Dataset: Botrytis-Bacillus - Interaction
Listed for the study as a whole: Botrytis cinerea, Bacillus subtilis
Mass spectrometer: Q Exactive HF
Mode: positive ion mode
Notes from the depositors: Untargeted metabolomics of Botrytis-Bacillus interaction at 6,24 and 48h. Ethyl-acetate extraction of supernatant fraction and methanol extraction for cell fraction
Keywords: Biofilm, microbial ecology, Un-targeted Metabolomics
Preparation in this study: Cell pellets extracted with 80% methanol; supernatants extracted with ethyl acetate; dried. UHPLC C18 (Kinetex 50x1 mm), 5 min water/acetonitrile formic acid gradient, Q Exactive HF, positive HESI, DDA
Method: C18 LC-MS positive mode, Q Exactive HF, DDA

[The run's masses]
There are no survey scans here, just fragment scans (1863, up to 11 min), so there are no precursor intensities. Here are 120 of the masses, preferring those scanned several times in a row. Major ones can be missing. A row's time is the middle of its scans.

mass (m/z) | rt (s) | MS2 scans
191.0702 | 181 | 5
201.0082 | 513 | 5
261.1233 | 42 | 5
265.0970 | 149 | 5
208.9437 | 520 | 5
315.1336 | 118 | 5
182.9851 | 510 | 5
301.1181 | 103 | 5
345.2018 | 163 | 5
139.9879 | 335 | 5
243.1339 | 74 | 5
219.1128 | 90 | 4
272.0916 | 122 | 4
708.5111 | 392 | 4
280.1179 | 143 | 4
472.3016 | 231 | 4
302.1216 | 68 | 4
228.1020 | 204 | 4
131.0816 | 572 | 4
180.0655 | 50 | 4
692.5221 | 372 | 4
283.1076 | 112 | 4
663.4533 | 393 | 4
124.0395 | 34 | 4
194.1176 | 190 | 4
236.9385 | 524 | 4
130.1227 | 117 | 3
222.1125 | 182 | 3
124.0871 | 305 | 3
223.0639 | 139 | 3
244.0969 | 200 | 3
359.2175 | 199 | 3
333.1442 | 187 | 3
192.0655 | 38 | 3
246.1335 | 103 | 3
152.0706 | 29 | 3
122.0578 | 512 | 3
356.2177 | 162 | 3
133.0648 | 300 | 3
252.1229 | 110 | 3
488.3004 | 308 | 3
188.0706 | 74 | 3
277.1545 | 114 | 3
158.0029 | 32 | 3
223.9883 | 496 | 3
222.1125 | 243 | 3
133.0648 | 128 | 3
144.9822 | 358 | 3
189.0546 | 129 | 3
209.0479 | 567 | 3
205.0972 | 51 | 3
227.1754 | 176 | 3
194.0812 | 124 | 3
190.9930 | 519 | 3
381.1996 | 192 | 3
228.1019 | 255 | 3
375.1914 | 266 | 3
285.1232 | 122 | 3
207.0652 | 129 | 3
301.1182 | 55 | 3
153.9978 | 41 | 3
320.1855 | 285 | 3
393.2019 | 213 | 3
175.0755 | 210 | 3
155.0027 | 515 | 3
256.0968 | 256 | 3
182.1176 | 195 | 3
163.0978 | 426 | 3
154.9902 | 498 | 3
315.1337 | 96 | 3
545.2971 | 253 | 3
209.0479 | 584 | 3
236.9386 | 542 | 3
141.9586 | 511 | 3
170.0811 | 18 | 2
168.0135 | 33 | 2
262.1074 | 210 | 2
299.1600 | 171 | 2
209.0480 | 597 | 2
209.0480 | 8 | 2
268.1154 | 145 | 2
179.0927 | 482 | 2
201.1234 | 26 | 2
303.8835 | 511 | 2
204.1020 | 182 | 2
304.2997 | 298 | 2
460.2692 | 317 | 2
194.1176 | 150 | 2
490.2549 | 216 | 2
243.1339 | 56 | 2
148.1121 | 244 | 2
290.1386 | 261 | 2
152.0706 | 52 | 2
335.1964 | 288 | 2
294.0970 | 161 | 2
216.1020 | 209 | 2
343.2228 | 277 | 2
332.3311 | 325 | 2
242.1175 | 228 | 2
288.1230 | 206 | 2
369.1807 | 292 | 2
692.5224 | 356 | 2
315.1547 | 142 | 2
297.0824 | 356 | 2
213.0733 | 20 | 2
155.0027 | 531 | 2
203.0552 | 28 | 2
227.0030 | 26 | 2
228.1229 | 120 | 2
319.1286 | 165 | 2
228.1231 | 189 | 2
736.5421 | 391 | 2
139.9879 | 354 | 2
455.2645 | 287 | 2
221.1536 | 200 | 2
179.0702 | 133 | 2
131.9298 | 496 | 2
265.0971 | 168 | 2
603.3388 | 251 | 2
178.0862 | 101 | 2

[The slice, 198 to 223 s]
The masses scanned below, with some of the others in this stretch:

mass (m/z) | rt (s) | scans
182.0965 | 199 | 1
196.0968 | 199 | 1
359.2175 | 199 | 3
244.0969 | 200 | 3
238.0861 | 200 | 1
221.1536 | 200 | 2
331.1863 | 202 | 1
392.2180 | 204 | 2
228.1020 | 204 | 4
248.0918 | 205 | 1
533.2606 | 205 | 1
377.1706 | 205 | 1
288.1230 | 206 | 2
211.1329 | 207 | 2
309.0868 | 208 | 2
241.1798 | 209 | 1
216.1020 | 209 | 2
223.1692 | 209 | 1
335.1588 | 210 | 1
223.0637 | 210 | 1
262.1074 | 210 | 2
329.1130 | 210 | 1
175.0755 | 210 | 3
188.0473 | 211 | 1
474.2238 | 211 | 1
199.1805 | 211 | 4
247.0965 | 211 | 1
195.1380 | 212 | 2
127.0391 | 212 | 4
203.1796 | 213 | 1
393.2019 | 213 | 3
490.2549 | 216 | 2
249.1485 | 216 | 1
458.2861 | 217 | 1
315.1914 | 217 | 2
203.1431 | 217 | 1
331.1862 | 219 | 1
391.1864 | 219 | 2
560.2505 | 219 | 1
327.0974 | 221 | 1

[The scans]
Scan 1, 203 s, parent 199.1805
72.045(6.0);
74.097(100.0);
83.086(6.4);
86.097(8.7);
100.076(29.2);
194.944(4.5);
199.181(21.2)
Ion C11H23N2O+, likely [M+H]+ of C11H22N2O; structure open. (p = 0.95). Class: Organic carbonic acids and derivatives.
Ranked candidates for C11H22N2O [M+H]+: 3-cyclohexyl-1,1-diethylurea, CCN(CC)C(=O)NC1CCCCC1, p=0.20; not listed, p=0.80
Annotated peaks: 72.045: C3H6NO+; 74.097: C4H12N+; 83.086: C6H11+; 86.097: C5H12N+; 100.076: C5H10NO+ (loss of C6H13N); 199.181: precursor

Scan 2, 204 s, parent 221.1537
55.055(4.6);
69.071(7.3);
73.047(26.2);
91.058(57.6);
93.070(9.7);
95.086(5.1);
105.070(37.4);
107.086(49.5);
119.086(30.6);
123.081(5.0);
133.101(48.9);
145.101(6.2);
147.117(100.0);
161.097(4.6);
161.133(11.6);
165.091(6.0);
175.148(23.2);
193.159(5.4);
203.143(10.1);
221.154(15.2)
Ion formula C14H21O2+; adduct and structure open. (p = 1.00).
Annotated peaks: 55.055: C4H7+; 69.071: C5H9+; 93.070: C7H9+; 95.086: C7H11+; 105.070: C8H9+; 107.086: C8H11+; 119.086: C9H11+; 123.081: C8H11O+ (loss of C6H10O); 133.101: C10H13+ (loss of C4H8O2); 145.101: C11H13+ (loss of C3H8O2); 147.117: C11H15+ (loss of C3H6O2); 161.097: C11H13O+ (loss of C3H8O); 161.133: C12H17+ (loss of C2H4O2); 165.091: C10H13O2+ (loss of C4H8); 175.148: C13H19+ (loss of CH2O2); 193.159: C13H21O+ (loss of CO); 203.143: C14H19O+ (loss of H2O); 221.154: precursor

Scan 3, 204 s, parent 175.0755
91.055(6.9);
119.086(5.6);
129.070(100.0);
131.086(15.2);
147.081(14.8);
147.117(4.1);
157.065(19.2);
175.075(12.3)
Ion formula C11H11O2+; adduct and structure open. (p = 1.00).
Annotated peaks: 91.055: C7H7+ (loss of C4H4O2); 119.086: C9H11+ (loss of C2O2); 129.070: C10H9+ (loss of CH2O2); 131.086: C10H11+ (loss of CO2); 147.081: C10H11O+ (loss of CO); 157.065: C11H9O+ (loss of H2O); 175.075: precursor

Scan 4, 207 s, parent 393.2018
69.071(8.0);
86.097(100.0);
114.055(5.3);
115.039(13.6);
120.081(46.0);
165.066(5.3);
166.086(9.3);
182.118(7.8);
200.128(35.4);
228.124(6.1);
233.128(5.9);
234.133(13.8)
Ion C20H29N2O6+, likely [M+H]+ of C20H28N2O6; structure open. (p = 0.98). Class: Carboxylic acids and derivatives.
Annotated peaks: 69.071: C5H9+; 86.097: C5H12N+; 114.055: C5H8NO2+; 115.039: C5H7O3+; 120.081: C8H10N+; 165.066: C8H9N2O2+; 166.086: C9H12NO2+; 182.118: C10H16NO2+; 200.128: C10H18NO3+; 228.124: C11H18NO4+; 233.128: C13H17N2O2+

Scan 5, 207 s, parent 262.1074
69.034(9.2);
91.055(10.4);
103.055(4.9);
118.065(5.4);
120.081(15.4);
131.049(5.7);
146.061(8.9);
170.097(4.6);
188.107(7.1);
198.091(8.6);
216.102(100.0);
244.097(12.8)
Ion formula C14H16NO4+; adduct and structure open. (p = 1.00). Class: Carboxylic acids and derivatives.
Ranked candidates for C14H15NO4 [M+H]+: CC1CC(=O)N(C(Cc2ccccc2)C(=O)O)C1=O, p=0.24; not listed, p=0.76
Annotated peaks: 69.034: C4H5O+; 91.055: C7H7+; 103.055: C8H7+; 118.065: C8H8N+; 120.081: C8H10N+; 131.049: C9H7O+; 146.061: C9H8NO+; 170.097: C12H12N+ (loss of C2H4O4); 188.107: C12H14NO+ (loss of C2H2O3); 198.091: C13H12NO+ (loss of CH2O2 + H2O); 216.102: C13H14NO2+ (loss of CH2O2); 244.097: C14H14NO3+ (loss of H2O)

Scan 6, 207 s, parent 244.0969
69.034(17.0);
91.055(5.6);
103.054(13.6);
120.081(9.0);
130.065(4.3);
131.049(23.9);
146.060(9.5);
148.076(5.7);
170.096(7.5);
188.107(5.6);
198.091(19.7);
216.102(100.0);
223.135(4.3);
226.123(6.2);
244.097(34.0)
Ion formula C14H14NO3+; adduct and structure open. (p = 1.00).
Annotated peaks: 69.034: C4H5O+; 91.055: C7H7+; 103.054: C8H7+; 120.081: C8H10N+; 130.065: C9H8N+; 131.049: C9H7O+; 146.060: C9H8NO+ (loss of C5H6O2); 148.076: C9H10NO+ (loss of C5H4O2); 170.096: C12H12N+ (loss of C2H2O3); 188.107: C12H14NO+ (loss of C2O2); 198.091: C13H12NO+ (loss of CH2O2); 216.102: C13H14NO2+ (loss of CO); 244.097: precursor

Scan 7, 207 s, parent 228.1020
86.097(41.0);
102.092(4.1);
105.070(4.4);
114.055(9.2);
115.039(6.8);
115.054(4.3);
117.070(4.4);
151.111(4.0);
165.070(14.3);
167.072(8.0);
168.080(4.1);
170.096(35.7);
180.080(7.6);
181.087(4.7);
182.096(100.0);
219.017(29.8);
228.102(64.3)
Ion formula C14H14NO2+; adduct and structure open. (p = 1.00).
Annotated peaks: 105.070: C8H9+; 114.055: C5H8NO2+; 115.054: C9H7+; 117.070: C9H9+; 165.070: C13H9+ (loss of CH5NO2); 170.096: C12H12N+ (loss of C2H2O2); 180.080: C13H10N+ (loss of CH4O2); 182.096: C13H12N+ (loss of CH2O2); 228.102: precursor

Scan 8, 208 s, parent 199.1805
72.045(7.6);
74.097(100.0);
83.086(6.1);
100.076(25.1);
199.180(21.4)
Ion C11H23N2O+, likely [M+H]+ of C11H22N2O; structure open. (p = 0.96). Class: Organic carbonic acids and derivatives.
Ranked candidates for C11H22N2O [M+H]+: 3-cyclohexyl-1,1-diethylurea, CCN(CC)C(=O)NC1CCCCC1, p=0.20; not listed, p=0.80
Annotated peaks: 72.045: C3H6NO+; 74.097: C4H12N+; 83.086: C6H11+; 100.076: C5H10NO+ (loss of C6H13N); 199.180: precursor

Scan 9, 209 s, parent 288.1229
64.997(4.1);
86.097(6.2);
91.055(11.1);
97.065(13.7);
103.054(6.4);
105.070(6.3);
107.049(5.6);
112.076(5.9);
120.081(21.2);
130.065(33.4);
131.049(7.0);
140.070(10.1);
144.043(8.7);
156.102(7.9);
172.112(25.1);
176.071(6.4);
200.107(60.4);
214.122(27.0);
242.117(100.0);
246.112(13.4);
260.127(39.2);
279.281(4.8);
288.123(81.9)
Ion formula C16H18NO4+; adduct and structure open. (p = 1.00). Class: Carboxylic acids and derivatives.
Annotated peaks: 86.097: C5H12N+; 91.055: C7H7+; 97.065: C6H9O+; 103.054: C8H7+; 105.070: C8H9+; 107.049: C7H7O+; 112.076: C6H10NO+; 120.081: C8H10N+; 130.065: C9H8N+; 131.049: C9H7O+; 140.070: C7H10NO2+; 156.102: C8H14NO2+; 172.112: C12H14N+; 176.071: C10H10NO2+; 200.107: C13H14NO+ (loss of C3H4O3); 214.122: C14H16NO+ (loss of C2H2O3); 242.117: C15H16NO2+ (loss of CH2O2); 288.123: precursor

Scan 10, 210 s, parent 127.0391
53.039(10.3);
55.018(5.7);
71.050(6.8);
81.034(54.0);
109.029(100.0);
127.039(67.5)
Ion formula C6H7O3+; adduct and structure open. (p = 1.00).
Annotated peaks: 53.039: C4H5+ (loss of C2H2O3); 55.018: C3H3O+ (loss of C3H4O2); 71.050: C4H7O+ (loss of C2O2); 81.034: C5H5O+ (loss of CH2O2); 109.029: C6H5O2+ (loss of H2O); 127.039: precursor

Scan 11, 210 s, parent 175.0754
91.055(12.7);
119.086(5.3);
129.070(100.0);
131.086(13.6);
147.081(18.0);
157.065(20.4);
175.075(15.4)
Ion formula C11H11O2+; adduct and structure open. (p = 1.00).
Annotated peaks: 91.055: C7H7+ (loss of C4H4O2); 119.086: C9H11+ (loss of C2O2); 129.070: C10H9+ (loss of CH2O2); 131.086: C10H11+ (loss of CO2); 147.081: C10H11O+ (loss of CO); 157.065: C11H9O+ (loss of H2O); 175.075: precursor

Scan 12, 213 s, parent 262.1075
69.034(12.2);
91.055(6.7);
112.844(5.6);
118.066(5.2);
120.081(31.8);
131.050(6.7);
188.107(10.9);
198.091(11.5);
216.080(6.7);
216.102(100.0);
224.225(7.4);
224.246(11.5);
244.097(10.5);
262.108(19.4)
Ion formula C14H16NO4+; adduct and structure open. (p = 1.00). Class: Carboxylic acids and derivatives.
Annotated peaks: 69.034: C4H5O+; 91.055: C7H7+; 118.066: C8H8N+; 120.081: C8H10N+; 131.050: C9H7O+; 188.107: C12H14NO+ (loss of C2H2O3); 198.091: C13H12NO+ (loss of CH2O2 + H2O); 216.102: C13H14NO2+ (loss of CH2O2); 244.097: C14H14NO3+ (loss of H2O); 262.108: precursor

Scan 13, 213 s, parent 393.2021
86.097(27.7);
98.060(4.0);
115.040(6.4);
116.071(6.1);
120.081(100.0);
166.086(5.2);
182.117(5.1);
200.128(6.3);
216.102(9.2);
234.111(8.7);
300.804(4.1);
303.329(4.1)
Ion C20H29N2O6+, likely [M+H]+ of C20H28N2O6; structure open. (p = 0.98). Class: Carboxylic acids and derivatives.
Ranked candidates for C20H28N2O6 [M+H]+: CC(C)CC(NC(=O)C(Cc1ccccc1)NC(=O)CCCC(=O)O)C(=O)O (in silico), p=0.16; not listed, p=0.84
Annotated peaks: 86.097: C5H12N+; 98.060: C5H8NO+; 115.040: C5H7O3+; 116.071: C5H10NO2+; 120.081: C8H10N+; 166.086: C9H12NO2+; 200.128: C10H18NO3+; 216.102: C13H14NO2+

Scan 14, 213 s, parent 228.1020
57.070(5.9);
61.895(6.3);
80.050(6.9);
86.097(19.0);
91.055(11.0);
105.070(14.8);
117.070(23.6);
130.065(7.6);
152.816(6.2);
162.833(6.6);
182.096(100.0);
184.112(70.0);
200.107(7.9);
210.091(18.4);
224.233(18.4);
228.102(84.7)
Ion formula C14H14NO2+; adduct and structure open. (p = 0.99).
Annotated peaks: 57.070: C4H9+; 80.050: C5H6N+; 91.055: C7H7+; 105.070: C8H9+; 117.070: C9H9+; 130.065: C9H8N+ (loss of C5H6O2); 182.096: C13H12N+ (loss of CH2O2); 184.112: C13H14N+ (loss of CO2); 200.107: C13H14NO+ (loss of CO); 210.091: C14H12NO+ (loss of H2O); 228.102: precursor

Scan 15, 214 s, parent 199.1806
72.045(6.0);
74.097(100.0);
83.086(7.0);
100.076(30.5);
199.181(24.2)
Ion C11H23N2O+, likely [M+H]+ of C11H22N2O; structure open. (p = 0.96). Class: Organic carbonic acids and derivatives.
Ranked candidates for C11H22N2O [M+H]+: 3-cyclohexyl-1,1-diethylurea, CCN(CC)C(=O)NC1CCCCC1, p=0.20; not listed, p=0.80
Annotated peaks: 72.045: C3H6NO+; 74.097: C4H12N+; 83.086: C6H11+; 100.076: C5H10NO+ (loss of C6H13N); 199.181: precursor

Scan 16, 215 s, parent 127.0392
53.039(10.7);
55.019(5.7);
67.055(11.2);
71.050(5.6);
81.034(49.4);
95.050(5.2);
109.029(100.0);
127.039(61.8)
Ion formula C6H7O3+; adduct and structure open. (p = 1.00).
Annotated peaks: 53.039: C4H5+ (loss of C2H2O3); 55.019: C3H3O+ (loss of C3H4O2); 71.050: C4H7O+ (loss of C2O2); 81.034: C5H5O+ (loss of CH2O2); 109.029: C6H5O2+ (loss of H2O); 127.039: precursor

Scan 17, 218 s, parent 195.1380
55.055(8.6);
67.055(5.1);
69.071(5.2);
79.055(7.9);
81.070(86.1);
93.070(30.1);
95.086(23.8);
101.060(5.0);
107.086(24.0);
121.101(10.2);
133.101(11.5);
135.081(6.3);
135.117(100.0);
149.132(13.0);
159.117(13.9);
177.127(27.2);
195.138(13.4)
Ion formula C12H19O2+; adduct and structure open. (p = 1.00).
Annotated peaks: 55.055: C4H7+; 67.055: C5H7+; 69.071: C5H9+; 79.055: C6H7+; 81.070: C6H9+; 93.070: C7H9+; 95.086: C7H11+; 101.060: C5H9O2+ (loss of C7H10); 107.086: C8H11+ (loss of C4H8O2); 121.101: C9H13+ (loss of C3H6O2); 133.101: C10H13+ (loss of C2H6O2); 135.081: C9H11O+ (loss of C3H8O); 135.117: C10H15+ (loss of C2H4O2); 149.132: C11H17+ (loss of CH2O2); 159.117: C12H15+ (loss of 2 H2O); 177.127: C12H17O+ (loss of H2O); 195.138: precursor

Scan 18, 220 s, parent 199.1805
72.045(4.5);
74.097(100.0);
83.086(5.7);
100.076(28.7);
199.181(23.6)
Ion C11H23N2O+, likely [M+H]+ of C11H22N2O; structure open. (p = 0.95). Class: Organic carbonic acids and derivatives.
Ranked candidates for C11H22N2O [M+H]+: 3-cyclohexyl-1,1-diethylurea, CCN(CC)C(=O)NC1CCCCC1, p=0.20; not listed, p=0.80
Annotated peaks: 72.045: C3H6NO+; 74.097: C4H12N+; 83.086: C6H11+; 100.076: C5H10NO+ (loss of C6H13N); 199.181: precursor

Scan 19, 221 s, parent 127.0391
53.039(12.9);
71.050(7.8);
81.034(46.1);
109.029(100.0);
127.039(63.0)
Ion formula C6H7O3+; adduct and structure open. (p = 1.00).
Annotated peaks: 53.039: C4H5+ (loss of C2H2O3); 71.050: C4H7O+ (loss of C2O2); 81.034: C5H5O+ (loss of CH2O2); 109.029: C6H5O2+ (loss of H2O); 127.039: precursor

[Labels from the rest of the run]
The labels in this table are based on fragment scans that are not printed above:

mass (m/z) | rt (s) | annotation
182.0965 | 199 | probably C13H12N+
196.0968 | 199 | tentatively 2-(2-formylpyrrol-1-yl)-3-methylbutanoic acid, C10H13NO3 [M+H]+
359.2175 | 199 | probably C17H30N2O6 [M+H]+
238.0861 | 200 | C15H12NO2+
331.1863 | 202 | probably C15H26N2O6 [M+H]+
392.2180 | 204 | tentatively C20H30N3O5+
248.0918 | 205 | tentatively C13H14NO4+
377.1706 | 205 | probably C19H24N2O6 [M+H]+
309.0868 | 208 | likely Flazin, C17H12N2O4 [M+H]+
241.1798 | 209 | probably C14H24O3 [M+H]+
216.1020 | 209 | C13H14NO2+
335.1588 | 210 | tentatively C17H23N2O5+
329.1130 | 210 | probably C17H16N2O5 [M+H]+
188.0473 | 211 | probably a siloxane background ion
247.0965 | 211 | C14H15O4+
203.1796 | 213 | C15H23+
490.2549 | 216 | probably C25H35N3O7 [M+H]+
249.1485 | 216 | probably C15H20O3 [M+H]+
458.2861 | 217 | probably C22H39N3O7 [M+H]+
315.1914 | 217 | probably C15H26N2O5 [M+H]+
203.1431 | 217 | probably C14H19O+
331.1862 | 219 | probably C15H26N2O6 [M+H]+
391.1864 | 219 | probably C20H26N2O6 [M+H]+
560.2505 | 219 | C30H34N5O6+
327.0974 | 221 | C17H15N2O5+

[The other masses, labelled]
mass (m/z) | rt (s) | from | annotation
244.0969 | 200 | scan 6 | C14H14NO3+
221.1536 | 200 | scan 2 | C14H21O2+
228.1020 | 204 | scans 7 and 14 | C14H14NO2+
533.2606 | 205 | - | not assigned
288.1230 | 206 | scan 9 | C16H18NO4+
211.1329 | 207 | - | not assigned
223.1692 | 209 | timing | probably [M+H-H2O]+ of the molecule that gives 241.1798 (C14H24O3)
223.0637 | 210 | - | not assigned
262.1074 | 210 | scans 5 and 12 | C14H16NO4+
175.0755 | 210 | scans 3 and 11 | C11H11O2+
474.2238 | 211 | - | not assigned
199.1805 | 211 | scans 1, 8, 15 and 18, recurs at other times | probably C11H22N2O [M+H]+ (perhaps background, or a peak's tail)
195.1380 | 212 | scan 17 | C12H19O2+
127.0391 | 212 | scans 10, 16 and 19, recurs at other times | C6H7O3+ (perhaps background, or a peak's tail)
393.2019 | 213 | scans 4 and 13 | probably C20H28N2O6 [M+H]+

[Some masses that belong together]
- At 209 s, 2 masses probably come from one molecule, C14H24O3: 241.1798 [M+H]+ and 223.1692 [M+H-H2O]+.